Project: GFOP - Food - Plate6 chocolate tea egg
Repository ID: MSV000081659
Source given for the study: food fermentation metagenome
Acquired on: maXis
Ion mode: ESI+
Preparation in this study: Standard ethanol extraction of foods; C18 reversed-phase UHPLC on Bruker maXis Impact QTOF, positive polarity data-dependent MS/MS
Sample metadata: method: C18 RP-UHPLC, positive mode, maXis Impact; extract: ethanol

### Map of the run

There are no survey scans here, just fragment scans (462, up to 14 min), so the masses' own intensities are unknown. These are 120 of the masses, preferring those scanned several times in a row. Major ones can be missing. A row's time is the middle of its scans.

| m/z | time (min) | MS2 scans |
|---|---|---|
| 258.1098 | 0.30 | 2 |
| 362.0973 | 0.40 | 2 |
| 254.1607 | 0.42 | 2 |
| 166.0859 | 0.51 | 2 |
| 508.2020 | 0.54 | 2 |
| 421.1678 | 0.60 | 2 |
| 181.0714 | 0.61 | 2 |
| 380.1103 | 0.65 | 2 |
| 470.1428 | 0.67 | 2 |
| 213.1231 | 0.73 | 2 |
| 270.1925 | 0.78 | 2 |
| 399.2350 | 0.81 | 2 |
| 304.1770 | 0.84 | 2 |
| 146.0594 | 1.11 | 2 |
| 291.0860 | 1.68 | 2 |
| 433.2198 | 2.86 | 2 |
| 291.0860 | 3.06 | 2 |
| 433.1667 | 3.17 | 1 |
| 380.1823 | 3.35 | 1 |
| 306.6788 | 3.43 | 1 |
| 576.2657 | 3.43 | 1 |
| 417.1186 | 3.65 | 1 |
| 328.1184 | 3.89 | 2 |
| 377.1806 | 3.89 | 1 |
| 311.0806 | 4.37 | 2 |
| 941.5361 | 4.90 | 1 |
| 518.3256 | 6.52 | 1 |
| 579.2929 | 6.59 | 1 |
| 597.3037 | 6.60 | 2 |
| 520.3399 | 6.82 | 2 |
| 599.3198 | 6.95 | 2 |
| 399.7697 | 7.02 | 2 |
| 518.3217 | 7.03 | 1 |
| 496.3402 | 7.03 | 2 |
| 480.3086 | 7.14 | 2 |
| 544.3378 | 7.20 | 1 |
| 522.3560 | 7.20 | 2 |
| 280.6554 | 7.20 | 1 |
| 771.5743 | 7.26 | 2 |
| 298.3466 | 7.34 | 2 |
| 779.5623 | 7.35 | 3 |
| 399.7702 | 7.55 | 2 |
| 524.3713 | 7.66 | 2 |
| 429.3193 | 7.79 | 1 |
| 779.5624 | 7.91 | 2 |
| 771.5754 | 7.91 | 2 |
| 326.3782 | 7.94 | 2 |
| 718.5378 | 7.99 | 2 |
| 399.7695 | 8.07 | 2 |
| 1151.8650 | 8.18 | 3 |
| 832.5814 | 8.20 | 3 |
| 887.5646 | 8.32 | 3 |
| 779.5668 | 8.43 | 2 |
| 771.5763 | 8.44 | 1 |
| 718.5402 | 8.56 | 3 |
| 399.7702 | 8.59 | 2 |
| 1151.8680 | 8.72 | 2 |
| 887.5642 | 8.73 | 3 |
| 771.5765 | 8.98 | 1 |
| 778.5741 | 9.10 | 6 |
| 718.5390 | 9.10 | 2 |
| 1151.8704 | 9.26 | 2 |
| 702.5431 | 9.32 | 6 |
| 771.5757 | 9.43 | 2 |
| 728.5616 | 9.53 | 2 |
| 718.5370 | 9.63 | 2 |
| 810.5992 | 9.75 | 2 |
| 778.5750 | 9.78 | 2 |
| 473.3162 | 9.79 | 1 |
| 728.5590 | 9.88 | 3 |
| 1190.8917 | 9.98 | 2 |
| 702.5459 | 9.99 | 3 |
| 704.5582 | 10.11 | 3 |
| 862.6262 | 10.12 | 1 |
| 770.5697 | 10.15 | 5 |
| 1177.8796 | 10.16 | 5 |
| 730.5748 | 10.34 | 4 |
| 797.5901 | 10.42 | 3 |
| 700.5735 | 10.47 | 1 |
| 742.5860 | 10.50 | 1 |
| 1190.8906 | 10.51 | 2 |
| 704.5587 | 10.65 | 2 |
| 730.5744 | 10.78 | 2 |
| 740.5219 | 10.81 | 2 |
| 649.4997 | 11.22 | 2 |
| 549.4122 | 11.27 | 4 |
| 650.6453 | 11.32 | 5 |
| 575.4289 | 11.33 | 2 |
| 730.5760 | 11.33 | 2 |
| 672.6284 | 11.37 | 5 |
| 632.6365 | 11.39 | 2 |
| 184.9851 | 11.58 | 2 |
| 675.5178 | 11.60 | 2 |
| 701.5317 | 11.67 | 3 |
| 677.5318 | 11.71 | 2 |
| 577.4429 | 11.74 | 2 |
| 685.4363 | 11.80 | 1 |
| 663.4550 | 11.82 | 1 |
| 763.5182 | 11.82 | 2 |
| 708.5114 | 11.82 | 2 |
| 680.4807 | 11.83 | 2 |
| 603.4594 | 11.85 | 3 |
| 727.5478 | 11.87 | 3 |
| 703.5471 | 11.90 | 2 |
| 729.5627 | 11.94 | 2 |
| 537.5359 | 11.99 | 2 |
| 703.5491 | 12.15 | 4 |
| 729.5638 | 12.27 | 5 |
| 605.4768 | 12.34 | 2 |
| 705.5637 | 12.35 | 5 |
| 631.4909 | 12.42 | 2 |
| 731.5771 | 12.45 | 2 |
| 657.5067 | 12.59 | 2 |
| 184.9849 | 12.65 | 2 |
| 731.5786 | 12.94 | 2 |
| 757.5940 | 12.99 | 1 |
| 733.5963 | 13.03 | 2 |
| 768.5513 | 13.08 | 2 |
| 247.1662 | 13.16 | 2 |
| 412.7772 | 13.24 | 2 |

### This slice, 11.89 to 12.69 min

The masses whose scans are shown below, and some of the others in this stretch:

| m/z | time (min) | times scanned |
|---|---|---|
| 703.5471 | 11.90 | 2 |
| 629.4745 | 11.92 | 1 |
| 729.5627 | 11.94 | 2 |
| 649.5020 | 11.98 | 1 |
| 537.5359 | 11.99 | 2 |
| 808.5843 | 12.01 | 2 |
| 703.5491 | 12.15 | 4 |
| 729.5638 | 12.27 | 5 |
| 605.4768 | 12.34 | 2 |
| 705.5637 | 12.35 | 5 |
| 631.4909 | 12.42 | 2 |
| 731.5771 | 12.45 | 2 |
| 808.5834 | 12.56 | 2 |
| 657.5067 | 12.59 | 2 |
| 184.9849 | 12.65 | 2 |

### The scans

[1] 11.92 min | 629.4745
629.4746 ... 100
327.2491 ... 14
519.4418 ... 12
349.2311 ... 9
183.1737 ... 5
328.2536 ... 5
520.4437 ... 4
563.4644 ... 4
Best ion formula, uncertain: C37H66NaO6+. A better scan would help confirm this.

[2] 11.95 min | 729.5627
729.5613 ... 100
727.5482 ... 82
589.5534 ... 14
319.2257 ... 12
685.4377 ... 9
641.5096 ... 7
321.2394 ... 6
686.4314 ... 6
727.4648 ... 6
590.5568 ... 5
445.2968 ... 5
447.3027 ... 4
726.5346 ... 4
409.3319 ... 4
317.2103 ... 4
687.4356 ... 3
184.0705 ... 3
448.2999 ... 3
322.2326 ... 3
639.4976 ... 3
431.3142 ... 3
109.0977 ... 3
Best ion formula, uncertain: C43H78NaO7+. A better scan would help confirm this.

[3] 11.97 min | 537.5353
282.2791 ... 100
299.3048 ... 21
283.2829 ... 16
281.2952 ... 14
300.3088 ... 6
[M+H]+ of C34H68N2O2; a weak lead is N-[2-(hexadecanoylamino)ethyl]hexadecanamide, CCCCCCCCCCCCCCCC(=O)NCCNC(=O)CCCCCCCCCCCCCCC or something close to it.
Peak assignments:
- 281.2952: C18H37N2+
- 282.2791: C18H36NO+
- 299.3048: C18H39N2O+

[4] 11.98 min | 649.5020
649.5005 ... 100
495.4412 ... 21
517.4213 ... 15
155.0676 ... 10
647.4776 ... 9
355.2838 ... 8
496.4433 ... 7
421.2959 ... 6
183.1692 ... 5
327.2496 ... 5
Best ion formula, uncertain: C37H70NaO7+.
Peak assignments:
- 155.0676: C6H12NaO3+
- 327.2496: C17H36NaO4+
- 355.2838: C21H39O4+
- 495.4412: C31H59O4+ (loss of C6H11NaO3)
- 517.4213: C31H58NaO4+ (loss of C6H12O3)
- 649.5005: C37H70NaO7+ precursor

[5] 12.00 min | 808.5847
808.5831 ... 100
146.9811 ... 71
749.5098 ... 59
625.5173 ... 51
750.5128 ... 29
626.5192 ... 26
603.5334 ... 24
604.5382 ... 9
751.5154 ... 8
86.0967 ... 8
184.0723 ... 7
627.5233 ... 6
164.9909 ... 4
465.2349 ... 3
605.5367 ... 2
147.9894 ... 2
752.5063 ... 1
Ion C44H84NNaO8P+, likely [M+Na]+ of C44H84NO8P; structure open.
Peak assignments:
- 86.0967: C5H12N+
- 146.9811: C2H5NaO4P+
- 164.9909: C2H7NaO5P+
- 603.5334: C39H71O4+
- 626.5192: C35H74NNaO4P+ (loss of C9H10O4)
- 749.5098: C41H75NaO8P+ (loss of C3H9N)
- 808.5831: C44H84NNaO8P+ precursor

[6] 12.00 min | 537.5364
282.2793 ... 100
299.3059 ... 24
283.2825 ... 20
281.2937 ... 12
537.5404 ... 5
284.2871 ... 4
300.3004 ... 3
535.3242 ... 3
[M+H]+ of C34H68N2O2; a weak lead is N-[2-(hexadecanoylamino)ethyl]hexadecanamide, CCCCCCCCCCCCCCCC(=O)NCCNC(=O)CCCCCCCCCCCCCCC or something close to it. Likely class: Fatty Acyls.
Peak assignments:
- 281.2937: C18H37N2+
- 282.2793: C18H36NO+
- 299.3059: C18H39N2O+

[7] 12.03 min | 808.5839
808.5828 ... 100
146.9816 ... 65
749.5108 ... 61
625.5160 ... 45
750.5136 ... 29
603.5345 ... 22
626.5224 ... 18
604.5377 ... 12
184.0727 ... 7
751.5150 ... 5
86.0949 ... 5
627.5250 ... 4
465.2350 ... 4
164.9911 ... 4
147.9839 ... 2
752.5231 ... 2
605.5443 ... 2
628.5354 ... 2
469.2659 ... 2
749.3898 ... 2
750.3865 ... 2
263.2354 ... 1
Ion C44H84NNaO8P+, likely [M+Na]+ of C44H84NO8P; structure open.
Peak assignments:
- 146.9816: C2H5NaO4P+
- 164.9911: C2H7NaO5P+
- 465.2350: C23H39NaO6P+
- 808.5828: C44H84NNaO8P+ precursor

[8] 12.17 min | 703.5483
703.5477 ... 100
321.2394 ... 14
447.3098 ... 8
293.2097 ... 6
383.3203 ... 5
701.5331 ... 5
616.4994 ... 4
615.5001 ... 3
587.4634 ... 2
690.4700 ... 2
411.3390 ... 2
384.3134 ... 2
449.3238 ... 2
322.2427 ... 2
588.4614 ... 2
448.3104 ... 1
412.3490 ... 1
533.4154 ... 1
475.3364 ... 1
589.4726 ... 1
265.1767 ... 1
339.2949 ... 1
Best ion formula, uncertain: C41H76NaO7+.

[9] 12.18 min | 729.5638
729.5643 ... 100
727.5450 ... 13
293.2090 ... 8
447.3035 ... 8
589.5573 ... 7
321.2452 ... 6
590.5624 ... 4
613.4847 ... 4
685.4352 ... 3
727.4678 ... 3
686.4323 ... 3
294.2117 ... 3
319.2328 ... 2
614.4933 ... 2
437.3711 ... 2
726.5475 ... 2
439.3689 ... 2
Best ion formula, uncertain: C43H78NaO7+. A better scan would help confirm this.

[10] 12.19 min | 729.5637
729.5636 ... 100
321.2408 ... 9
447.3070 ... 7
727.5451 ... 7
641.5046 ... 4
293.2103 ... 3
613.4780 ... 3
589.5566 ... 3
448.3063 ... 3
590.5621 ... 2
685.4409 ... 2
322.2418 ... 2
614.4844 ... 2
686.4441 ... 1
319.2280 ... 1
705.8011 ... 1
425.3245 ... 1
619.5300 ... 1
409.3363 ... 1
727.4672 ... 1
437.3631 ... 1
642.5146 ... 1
Best ion formula, uncertain: C43H78NaO7+.
Peak assignments:
- 293.2103: C18H29O3+
- 321.2408: C20H33O3+
- 425.3245: C25H45O5+
- 437.3631: C27H49O4+
- 613.4780: C37H66NaO5+ (loss of C6H12O2)
- 614.4844: C37H67NaO5+•
- 619.5300: C39H71O5+ (loss of C4H7NaO2)
- 642.5146: C39H71NaO5+•
- 729.5636: C43H78NaO7+ precursor

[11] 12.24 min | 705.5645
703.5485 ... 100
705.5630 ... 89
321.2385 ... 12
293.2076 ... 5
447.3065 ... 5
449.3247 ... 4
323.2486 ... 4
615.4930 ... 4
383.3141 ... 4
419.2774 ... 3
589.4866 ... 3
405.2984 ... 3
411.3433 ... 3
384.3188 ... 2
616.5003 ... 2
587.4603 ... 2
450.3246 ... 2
Best ion formula, uncertain: C41H78NaO7+. A better scan would help confirm this.

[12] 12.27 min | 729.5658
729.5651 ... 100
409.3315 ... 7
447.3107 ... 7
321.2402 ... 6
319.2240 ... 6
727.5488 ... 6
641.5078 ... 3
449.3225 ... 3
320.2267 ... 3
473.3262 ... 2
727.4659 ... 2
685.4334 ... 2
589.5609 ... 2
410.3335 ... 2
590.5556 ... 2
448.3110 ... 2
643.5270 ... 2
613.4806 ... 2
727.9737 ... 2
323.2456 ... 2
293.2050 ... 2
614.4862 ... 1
Best ion formula, uncertain: C43H78NaO7+.
Peak assignments:
- 409.3315: C25H45O4+
- 447.3107: C27H43O5+
- 613.4806: C37H66NaO5+ (loss of C6H12O2)
- 614.4862: C37H67NaO5+•
- 641.5078: C39H70NaO5+ (loss of C4H8O2)
- 729.5651: C43H78NaO7+ precursor

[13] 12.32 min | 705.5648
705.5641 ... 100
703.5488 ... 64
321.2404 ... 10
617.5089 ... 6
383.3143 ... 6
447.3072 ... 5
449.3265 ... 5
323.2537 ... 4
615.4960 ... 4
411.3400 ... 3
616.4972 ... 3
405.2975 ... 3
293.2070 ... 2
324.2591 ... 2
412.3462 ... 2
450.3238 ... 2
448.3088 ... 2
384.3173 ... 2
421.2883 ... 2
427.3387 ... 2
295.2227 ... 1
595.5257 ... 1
Best ion formula, uncertain: C41H78NaO7+. A better scan would help confirm this.

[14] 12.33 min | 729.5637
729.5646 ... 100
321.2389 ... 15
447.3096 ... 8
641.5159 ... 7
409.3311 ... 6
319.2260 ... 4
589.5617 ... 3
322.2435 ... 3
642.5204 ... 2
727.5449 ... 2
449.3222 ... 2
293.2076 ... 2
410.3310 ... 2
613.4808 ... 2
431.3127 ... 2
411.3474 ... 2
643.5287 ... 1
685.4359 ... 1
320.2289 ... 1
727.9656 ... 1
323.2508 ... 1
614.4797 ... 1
Best ion formula, uncertain: C43H78NaO7+.
Peak assignments:
- 293.2076: C16H30NaO3+
- 319.2260: C20H31O3+
- 321.2389: C18H34NaO3+
- 409.3311: C25H45O4+
- 447.3096: C27H43O5+
- 613.4808: C37H66NaO5+ (loss of C6H12O2)
- 643.5287: C41H71O5+
- 729.5646: C43H78NaO7+ precursor

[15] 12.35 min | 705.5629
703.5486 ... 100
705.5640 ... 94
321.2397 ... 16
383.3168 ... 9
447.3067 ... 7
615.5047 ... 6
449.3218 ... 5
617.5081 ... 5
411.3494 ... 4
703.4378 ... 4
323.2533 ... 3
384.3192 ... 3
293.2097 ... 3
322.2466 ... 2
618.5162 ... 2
Best ion formula, uncertain: C41H78NaO7+. A better scan would help confirm this.

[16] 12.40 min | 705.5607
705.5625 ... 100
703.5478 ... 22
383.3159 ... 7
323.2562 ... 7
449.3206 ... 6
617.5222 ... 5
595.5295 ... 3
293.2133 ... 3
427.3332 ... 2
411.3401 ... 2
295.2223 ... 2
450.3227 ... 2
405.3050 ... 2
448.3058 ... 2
Best ion formula, uncertain: C41H78NaO7+.

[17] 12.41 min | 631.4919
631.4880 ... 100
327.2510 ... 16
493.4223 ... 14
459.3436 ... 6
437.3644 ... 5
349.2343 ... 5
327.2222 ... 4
Best ion formula, uncertain: C37H68NaO6+.
Peak assignments:
- 459.3436: C27H48NaO4+ (loss of C10H20O2)
- 631.4880: C37H68NaO6+ precursor

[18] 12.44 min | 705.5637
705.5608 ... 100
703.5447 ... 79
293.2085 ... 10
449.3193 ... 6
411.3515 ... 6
Best ion formula, uncertain: C41H78NaO7+. A better scan would help confirm this.

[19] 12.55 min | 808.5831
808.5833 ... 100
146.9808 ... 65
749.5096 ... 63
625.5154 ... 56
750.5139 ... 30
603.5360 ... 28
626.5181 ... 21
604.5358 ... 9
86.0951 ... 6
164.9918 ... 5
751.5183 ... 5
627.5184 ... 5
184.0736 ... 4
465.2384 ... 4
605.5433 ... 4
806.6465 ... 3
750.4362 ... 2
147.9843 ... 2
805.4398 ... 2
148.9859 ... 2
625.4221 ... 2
Ion C44H84NNaO8P+, likely [M+Na]+ of C44H84NO8P; structure open.
Peak assignments:
- 86.0951: C5H12N+
- 146.9808: C2H5NaO4P+
- 164.9918: C2H7NaO5P+
- 603.5360: C42H69NO+•
- 749.5096: C41H75NaO8P+ (loss of C3H9N)
- 808.5833: C44H84NNaO8P+ precursor

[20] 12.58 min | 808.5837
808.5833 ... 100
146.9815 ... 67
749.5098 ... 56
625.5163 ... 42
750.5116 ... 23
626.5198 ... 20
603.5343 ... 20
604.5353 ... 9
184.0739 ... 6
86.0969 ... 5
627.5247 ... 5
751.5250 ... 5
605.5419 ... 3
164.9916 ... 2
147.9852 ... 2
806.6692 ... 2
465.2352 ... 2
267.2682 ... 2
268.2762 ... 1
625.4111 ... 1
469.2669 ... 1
Ion C44H84NNaO8P+, likely [M+Na]+ of C44H84NO8P; structure open.
Peak assignments:
- 86.0969: C5H12N+
- 146.9815: C2H5NaO4P+
- 603.5343: C39H71O4+
- 749.5098: C41H75NaO8P+ (loss of C3H9N)
- 808.5833: C44H84NNaO8P+ precursor

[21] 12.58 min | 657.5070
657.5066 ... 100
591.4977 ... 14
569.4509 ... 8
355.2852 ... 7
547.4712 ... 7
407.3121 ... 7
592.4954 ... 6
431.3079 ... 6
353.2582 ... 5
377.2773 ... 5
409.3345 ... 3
Best ion formula, uncertain: C39H70NaO6+.
Peak assignments:
- 547.4712: C35H63O4+ (loss of C4H7NaO2)
- 569.4509: C35H62NaO4+ (loss of C4H8O2)
- 591.4977: C37H67O5+ (loss of C2H3NaO)
- 657.5066: C39H70NaO6+ precursor

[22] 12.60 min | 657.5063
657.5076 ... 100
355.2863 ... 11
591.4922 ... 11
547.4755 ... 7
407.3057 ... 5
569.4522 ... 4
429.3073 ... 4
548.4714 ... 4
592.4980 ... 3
Best ion formula, uncertain: C39H70NaO6+. A better scan would help confirm this.

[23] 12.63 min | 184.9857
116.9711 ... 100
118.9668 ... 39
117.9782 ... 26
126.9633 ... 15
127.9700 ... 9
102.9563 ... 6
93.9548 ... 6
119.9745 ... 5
Likely inorganic or metal-containing ion.

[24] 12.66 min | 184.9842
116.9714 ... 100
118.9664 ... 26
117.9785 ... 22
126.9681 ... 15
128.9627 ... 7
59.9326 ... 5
Likely inorganic or metal-containing ion.

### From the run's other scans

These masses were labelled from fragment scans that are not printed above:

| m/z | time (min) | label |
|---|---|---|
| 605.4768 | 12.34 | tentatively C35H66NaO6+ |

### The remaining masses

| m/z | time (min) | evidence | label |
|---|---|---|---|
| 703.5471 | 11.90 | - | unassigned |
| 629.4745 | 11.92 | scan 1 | tentatively C37H66NaO6+ |
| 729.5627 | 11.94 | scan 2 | tentatively C43H78NaO7+ |
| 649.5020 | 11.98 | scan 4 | tentatively C37H70NaO7+ |
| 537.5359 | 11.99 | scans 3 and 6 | tentatively N-[2-(hexadecanoylamino)ethyl]hexadecanamide or an isomer, C34H68N2O2 [M+H]+, usually a lab contaminant |
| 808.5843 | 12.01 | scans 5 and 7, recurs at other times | probably C44H84NO8P [M+Na]+ (perhaps background, or a peak's tail) |
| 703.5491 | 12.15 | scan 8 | tentatively C41H76NaO7+ |
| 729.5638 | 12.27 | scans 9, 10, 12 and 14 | tentatively C43H78NaO7+ |
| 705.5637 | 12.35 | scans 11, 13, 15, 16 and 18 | tentatively C41H78NaO7+ |
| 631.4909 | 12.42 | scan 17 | tentatively C37H68NaO6+ |
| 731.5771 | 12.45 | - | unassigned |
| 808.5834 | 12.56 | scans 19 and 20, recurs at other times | probably C44H84NO8P [M+Na]+ (perhaps background, or a peak's tail) |
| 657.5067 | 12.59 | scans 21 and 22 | tentatively C39H70NaO6+ |
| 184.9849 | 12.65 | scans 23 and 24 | probably an inorganic or metal-containing ion |